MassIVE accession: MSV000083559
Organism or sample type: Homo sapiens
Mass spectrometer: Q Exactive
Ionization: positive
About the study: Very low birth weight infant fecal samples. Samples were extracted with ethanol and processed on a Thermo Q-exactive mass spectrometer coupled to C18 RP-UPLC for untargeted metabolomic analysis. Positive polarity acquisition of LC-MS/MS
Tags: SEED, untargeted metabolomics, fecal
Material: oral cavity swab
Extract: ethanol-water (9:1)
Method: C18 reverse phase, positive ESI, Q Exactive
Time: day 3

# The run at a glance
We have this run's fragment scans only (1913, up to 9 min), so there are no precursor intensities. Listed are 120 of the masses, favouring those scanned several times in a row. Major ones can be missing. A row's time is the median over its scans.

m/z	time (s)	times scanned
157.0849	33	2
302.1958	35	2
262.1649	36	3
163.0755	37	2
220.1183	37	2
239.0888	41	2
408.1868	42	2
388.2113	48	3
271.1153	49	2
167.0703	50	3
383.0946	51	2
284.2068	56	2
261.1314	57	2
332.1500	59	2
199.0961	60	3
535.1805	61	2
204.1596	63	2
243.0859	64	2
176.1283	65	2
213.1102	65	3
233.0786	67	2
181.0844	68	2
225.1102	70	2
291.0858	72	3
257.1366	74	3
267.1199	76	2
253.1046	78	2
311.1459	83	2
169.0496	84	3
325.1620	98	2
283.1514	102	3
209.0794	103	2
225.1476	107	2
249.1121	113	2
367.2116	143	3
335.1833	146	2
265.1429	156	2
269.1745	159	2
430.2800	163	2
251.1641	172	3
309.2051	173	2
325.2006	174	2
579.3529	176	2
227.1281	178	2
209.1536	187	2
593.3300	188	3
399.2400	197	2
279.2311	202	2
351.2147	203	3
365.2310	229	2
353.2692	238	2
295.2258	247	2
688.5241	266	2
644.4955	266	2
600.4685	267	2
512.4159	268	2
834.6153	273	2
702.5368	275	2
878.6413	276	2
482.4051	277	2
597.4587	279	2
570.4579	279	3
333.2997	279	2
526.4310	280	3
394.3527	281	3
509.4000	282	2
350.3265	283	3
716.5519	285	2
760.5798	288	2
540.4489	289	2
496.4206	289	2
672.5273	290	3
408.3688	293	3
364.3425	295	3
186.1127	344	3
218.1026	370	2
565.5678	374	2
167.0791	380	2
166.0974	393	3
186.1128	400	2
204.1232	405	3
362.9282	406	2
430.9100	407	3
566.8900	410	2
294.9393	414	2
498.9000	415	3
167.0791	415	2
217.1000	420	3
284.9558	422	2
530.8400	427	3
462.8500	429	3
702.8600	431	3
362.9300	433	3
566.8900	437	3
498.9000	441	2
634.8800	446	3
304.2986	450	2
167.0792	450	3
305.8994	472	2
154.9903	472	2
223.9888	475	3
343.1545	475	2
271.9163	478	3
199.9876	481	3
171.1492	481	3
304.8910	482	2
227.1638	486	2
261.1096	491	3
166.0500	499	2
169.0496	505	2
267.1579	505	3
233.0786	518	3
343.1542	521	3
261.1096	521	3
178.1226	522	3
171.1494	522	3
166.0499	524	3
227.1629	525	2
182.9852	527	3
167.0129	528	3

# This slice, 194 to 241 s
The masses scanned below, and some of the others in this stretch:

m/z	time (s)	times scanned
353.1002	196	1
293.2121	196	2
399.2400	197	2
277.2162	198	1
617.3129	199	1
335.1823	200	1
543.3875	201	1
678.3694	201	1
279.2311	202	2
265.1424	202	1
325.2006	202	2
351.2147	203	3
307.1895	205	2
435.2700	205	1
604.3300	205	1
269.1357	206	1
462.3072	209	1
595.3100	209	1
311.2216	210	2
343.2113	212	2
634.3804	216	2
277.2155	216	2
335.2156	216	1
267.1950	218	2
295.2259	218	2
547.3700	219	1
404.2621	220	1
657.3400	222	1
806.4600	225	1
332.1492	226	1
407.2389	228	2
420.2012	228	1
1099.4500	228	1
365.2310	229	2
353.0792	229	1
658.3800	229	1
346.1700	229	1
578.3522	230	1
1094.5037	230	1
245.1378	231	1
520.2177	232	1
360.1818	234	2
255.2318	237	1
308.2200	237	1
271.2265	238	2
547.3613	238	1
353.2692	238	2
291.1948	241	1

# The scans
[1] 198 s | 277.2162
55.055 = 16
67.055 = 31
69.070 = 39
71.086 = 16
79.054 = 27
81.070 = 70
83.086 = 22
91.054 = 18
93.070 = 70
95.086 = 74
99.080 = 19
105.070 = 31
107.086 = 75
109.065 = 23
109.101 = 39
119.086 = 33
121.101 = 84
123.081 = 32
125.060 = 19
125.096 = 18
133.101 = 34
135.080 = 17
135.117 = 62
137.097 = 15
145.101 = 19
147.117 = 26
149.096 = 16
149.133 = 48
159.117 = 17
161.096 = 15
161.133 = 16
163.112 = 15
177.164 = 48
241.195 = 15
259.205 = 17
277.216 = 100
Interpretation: Assigned product ions: 107.086 C8H11+, 95.086 C7H11+. Composition C18H29O2+; not identified further.

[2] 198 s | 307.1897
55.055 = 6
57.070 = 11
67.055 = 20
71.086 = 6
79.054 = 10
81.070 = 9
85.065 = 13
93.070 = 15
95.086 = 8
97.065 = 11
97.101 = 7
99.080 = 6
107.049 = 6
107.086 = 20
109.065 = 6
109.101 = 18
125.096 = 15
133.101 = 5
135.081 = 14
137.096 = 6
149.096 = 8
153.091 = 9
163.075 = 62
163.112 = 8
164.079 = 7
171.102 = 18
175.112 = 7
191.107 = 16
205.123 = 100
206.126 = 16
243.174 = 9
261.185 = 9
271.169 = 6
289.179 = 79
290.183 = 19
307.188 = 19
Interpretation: Assigned product ions: 289.179 C18H25O3+, 205.123 C13H17O2+, 163.075 C10H11O2+, 67.055 C5H7+. Composition C18H27O4+; not identified further.

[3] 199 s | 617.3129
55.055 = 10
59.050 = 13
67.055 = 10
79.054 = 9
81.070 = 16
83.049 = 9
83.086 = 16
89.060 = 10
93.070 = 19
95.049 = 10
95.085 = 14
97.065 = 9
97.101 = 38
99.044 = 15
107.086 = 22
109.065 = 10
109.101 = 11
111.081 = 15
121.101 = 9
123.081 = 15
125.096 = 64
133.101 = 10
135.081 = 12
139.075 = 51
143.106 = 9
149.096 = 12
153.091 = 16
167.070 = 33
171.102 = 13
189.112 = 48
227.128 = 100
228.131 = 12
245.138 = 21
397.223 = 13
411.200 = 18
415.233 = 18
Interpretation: Assigned ions: 227.128 C12H19O4+, 189.112 C9H17O4+, 167.070 C9H11O3+, 139.075 C8H11O2+, 107.086 C8H11+, 97.101 C7H13+. Best ion formula, uncertain: C30H49O13+.

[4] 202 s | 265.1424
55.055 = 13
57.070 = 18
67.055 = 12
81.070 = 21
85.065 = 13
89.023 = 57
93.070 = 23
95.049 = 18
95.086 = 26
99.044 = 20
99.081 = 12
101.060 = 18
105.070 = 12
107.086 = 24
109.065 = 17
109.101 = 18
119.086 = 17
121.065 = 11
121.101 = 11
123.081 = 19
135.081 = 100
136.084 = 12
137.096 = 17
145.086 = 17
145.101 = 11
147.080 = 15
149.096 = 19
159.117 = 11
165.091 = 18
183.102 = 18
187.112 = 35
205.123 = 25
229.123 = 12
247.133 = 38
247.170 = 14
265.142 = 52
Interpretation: Fragments: 247.133 C15H19O3+, 135.081 C9H11O+, 89.023 C3H5O3+. Composition C15H21O4+; not identified further.

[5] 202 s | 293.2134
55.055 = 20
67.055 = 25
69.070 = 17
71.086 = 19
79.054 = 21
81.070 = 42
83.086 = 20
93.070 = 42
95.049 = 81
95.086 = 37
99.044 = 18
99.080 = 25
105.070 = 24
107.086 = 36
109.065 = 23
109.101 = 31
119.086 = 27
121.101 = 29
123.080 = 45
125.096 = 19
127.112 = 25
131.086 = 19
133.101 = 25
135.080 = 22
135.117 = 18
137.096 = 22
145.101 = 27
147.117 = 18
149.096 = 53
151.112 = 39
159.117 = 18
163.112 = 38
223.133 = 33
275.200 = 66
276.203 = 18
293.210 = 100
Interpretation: Composition C18H29O3+; not identified further.

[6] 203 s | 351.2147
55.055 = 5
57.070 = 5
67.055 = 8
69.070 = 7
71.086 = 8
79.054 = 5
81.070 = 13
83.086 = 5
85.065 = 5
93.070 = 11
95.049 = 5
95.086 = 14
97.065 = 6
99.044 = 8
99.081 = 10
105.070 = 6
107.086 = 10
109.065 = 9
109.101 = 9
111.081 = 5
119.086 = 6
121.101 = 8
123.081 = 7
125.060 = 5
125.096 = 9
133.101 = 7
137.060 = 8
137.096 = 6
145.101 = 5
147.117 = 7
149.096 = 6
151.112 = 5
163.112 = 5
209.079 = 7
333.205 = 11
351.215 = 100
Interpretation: Assigned ions: 95.086 C7H11+, 81.070 C6H9+. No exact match. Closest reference: FA 18:3;O2 ([M+H-H2O]+ 293.2111), shifted by +58.0055 (+C2H2O2). That gives C20H31O5+. The scaffold is a hypothesis.

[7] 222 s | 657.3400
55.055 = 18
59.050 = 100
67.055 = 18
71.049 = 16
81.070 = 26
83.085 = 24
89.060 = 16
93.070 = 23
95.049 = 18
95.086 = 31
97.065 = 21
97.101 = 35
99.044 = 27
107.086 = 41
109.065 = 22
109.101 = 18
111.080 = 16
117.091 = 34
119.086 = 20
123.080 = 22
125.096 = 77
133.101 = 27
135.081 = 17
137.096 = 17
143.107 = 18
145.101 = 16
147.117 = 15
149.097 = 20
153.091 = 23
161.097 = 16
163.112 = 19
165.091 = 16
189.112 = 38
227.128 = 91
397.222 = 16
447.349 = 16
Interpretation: Small ions: 133.101 C10H13+, 107.086 C8H11+, 97.101 C7H13+, 95.086 C7H11+, 59.050 C3H7O+. No formula scored well. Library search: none.

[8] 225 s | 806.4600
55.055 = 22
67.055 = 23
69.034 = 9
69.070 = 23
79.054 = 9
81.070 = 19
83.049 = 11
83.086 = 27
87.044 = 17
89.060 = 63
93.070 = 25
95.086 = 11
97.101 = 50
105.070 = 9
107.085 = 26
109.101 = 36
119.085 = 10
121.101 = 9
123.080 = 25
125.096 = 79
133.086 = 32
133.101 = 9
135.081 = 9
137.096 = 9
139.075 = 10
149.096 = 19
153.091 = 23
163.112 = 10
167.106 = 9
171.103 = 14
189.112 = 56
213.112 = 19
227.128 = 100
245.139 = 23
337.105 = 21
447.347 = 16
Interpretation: Small ions: 109.101 C8H13+, 107.085 C8H11+, 97.101 C7H13+, 89.060 C4H9O2+, 83.086 C6H11+. No formula scored well. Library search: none.

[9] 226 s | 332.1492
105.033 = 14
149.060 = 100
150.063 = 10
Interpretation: Peaks explained: 149.060 C9H9O2+, 105.033 C7H5O+. [M+NH4]+ of C18H18O5; best candidate, uncertain: Diethylene glycol dibenzoate, O=C(OCCOCCOC(=O)c1ccccc1)c1ccccc1.
Ranked candidates for C18H18O5 [M+NH4]+: 0.70 Diethylene glycol dibenzoate, O=C(OCCOCCOC(=O)c1ccccc1)c1ccccc1; 0.30 none of these

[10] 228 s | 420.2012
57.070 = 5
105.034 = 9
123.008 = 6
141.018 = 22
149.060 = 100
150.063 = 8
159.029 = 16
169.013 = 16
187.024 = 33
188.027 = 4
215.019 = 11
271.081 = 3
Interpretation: Assigned ions: 215.019 C8H7O7+, 187.024 C7H7O6+, 169.013 C7H5O5+, 159.029 C6H7O5+, 149.060 C9H9O2+, 141.018 C6H5O4+. Likely 2-[2-[2-(2-benzoyloxyethoxy)ethoxy]ethoxy]ethyl benzoate, O=C(OCCOCCOCCOCCOC(=O)c1ccccc1)c1ccccc1 (C22H26O7, [M+NH4]+). Likely class: Benzene and substituted derivatives.
Ranked candidates for C22H26O7 [M+NH4]+: 0.73 2-[2-[2-(2-benzoyloxyethoxy)ethoxy]ethoxy]ethyl benzoate, O=C(OCCOCCOCCOCCOC(=O)c1ccccc1)c1ccccc1; 0.27 none of these

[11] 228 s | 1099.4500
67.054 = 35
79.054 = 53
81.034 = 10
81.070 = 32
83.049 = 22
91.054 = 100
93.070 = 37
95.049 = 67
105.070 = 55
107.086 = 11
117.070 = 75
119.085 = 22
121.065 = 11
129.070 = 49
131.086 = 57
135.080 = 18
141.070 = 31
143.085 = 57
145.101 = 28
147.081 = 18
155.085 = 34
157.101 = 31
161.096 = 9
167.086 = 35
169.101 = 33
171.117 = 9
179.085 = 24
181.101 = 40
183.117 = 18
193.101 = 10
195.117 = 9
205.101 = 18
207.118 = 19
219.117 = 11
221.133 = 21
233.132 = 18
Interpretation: Small ions: 143.085 C11H11+, 131.086 C10H11+, 117.070 C9H9+, 105.070 C8H9+, 91.054 C7H7+. No formula scored well. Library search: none.

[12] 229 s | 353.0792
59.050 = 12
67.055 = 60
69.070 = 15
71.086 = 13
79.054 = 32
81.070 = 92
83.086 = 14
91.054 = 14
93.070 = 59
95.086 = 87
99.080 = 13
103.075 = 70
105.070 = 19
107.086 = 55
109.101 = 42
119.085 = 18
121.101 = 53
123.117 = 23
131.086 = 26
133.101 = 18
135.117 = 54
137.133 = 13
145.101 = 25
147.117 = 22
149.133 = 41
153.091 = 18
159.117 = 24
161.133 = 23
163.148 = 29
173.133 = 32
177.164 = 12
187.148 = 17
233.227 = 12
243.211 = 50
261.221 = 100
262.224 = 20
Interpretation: Comes out with scan 9, and together they fit one molecule, C18H18O5, as [M+NH4]+ there and [M+K]+ here. Without that clue: Small ions: 107.086 C8H11+, 95.086 C7H11+, 93.070 C7H9+, 81.070 C6H9+, 67.055 C5H7+. No formula scored well. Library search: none.

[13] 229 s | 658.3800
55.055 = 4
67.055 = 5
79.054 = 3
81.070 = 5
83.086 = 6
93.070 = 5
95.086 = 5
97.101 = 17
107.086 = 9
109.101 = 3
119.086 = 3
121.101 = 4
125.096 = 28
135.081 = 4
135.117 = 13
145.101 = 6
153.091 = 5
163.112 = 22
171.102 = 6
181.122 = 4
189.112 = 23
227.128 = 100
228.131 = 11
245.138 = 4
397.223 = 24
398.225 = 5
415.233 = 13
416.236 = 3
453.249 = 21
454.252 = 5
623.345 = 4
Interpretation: Likely formula C33H52O12 ([M+NH4]+, ion C33H56NO12+). A better scan would help confirm this.

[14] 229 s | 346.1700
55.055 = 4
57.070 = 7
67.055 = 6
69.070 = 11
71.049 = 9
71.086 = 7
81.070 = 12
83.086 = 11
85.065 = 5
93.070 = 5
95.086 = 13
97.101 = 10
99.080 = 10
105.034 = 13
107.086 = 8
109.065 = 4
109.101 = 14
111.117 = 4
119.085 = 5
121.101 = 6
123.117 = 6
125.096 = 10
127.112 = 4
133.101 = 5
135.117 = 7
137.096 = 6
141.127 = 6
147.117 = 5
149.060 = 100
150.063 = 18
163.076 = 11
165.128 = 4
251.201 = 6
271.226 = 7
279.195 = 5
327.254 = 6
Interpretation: Small ions: 109.101 C8H13+, 95.086 C7H11+, 83.086 C6H11+, 81.070 C6H9+, 69.070 C5H9+. Tentative formulas, best first: C12H28NO10+, score 0.34. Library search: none.

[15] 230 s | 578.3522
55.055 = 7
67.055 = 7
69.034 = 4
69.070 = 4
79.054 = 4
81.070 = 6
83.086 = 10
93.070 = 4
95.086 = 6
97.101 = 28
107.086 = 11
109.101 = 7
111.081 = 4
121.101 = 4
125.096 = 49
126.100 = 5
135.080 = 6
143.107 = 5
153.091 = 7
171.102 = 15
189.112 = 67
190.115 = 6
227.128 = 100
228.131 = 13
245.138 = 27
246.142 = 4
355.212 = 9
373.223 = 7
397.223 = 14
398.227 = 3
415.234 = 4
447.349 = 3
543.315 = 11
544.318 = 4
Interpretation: Neutral losses: H2O + NH3 to 543.315. Assigned ions: 245.138 C12H21O5+, 227.128 C12H19O4+, 189.112 C9H17O4+, 97.101 C7H13+. Best ion formula, uncertain: C28H52NO11+.

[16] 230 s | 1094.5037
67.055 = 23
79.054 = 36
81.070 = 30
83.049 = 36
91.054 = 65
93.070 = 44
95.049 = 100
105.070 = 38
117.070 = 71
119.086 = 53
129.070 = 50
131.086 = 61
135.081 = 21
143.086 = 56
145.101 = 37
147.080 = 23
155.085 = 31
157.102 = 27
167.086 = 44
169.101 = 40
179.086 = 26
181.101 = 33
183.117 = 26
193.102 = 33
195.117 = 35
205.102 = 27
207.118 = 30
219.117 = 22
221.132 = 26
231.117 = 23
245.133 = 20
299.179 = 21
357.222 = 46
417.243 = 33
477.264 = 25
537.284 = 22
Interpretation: Small ions: 143.086 C11H11+, 131.086 C10H11+, 119.086 C9H11+, 117.070 C9H9+, 91.054 C7H7+. No formula scored well. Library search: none.

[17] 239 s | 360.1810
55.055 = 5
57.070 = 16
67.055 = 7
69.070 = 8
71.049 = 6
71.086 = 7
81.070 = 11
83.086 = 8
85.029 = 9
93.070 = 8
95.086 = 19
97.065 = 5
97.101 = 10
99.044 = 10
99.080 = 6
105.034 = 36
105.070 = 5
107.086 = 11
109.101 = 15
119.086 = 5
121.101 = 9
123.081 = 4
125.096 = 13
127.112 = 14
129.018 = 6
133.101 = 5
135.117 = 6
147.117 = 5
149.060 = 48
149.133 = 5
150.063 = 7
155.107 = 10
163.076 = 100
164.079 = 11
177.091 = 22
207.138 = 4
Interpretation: Fragment formulas: 163.076 C10H11O2+, 149.060 C9H9O2+. Best ion formula, uncertain: C20H26NO5+.

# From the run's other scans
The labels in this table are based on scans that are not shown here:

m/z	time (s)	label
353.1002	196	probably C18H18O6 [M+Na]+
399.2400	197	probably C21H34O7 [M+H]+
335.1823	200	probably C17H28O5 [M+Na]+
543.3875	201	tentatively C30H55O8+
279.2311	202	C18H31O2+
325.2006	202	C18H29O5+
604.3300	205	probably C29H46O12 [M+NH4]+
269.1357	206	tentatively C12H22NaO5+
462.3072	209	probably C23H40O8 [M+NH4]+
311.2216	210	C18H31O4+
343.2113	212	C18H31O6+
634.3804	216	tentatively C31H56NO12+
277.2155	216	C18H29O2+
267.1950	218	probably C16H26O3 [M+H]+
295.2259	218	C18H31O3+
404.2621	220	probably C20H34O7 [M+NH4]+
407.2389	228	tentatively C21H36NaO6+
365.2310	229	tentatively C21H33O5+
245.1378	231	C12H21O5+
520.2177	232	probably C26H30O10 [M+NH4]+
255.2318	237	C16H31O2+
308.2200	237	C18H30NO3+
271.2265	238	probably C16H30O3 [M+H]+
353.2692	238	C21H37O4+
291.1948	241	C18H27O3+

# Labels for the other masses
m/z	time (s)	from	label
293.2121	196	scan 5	C18H29O3+
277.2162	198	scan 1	C18H29O2+
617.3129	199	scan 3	tentatively C30H49O13+
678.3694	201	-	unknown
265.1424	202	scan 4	C15H21O4+
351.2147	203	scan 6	C20H31O5+
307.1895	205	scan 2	C18H27O4+
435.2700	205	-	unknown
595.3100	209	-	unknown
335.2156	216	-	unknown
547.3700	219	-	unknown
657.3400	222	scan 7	unknown
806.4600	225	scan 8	unknown
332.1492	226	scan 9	tentatively Diethylene glycol dibenzoate, C18H18O5 [M+NH4]+, usually a lab contaminant
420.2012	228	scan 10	likely 2-[2-[2-(2-benzoyloxyethoxy)ethoxy]ethoxy]ethyl benzoate, C22H26O7 [M+NH4]+, usually a lab contaminant
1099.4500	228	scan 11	unknown
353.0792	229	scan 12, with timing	probably [M+K]+ of the molecule that gives 332.1492 (tentatively Diethylene glycol dibenzoate), usually a lab contaminant
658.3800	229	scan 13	probably C33H52O12 [M+NH4]+
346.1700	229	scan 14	unknown
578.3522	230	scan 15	tentatively C28H52NO11+
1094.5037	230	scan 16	unknown
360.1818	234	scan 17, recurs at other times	tentatively C20H26NO5+ (perhaps background, or a peak's tail)
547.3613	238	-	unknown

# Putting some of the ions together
- At 226 s, 2 masses probably come from one molecule, tentatively Diethylene glycol dibenzoate (C18H18O5), usually a lab contaminant: 332.1492 [M+NH4]+ and 353.0792 [M+K]+.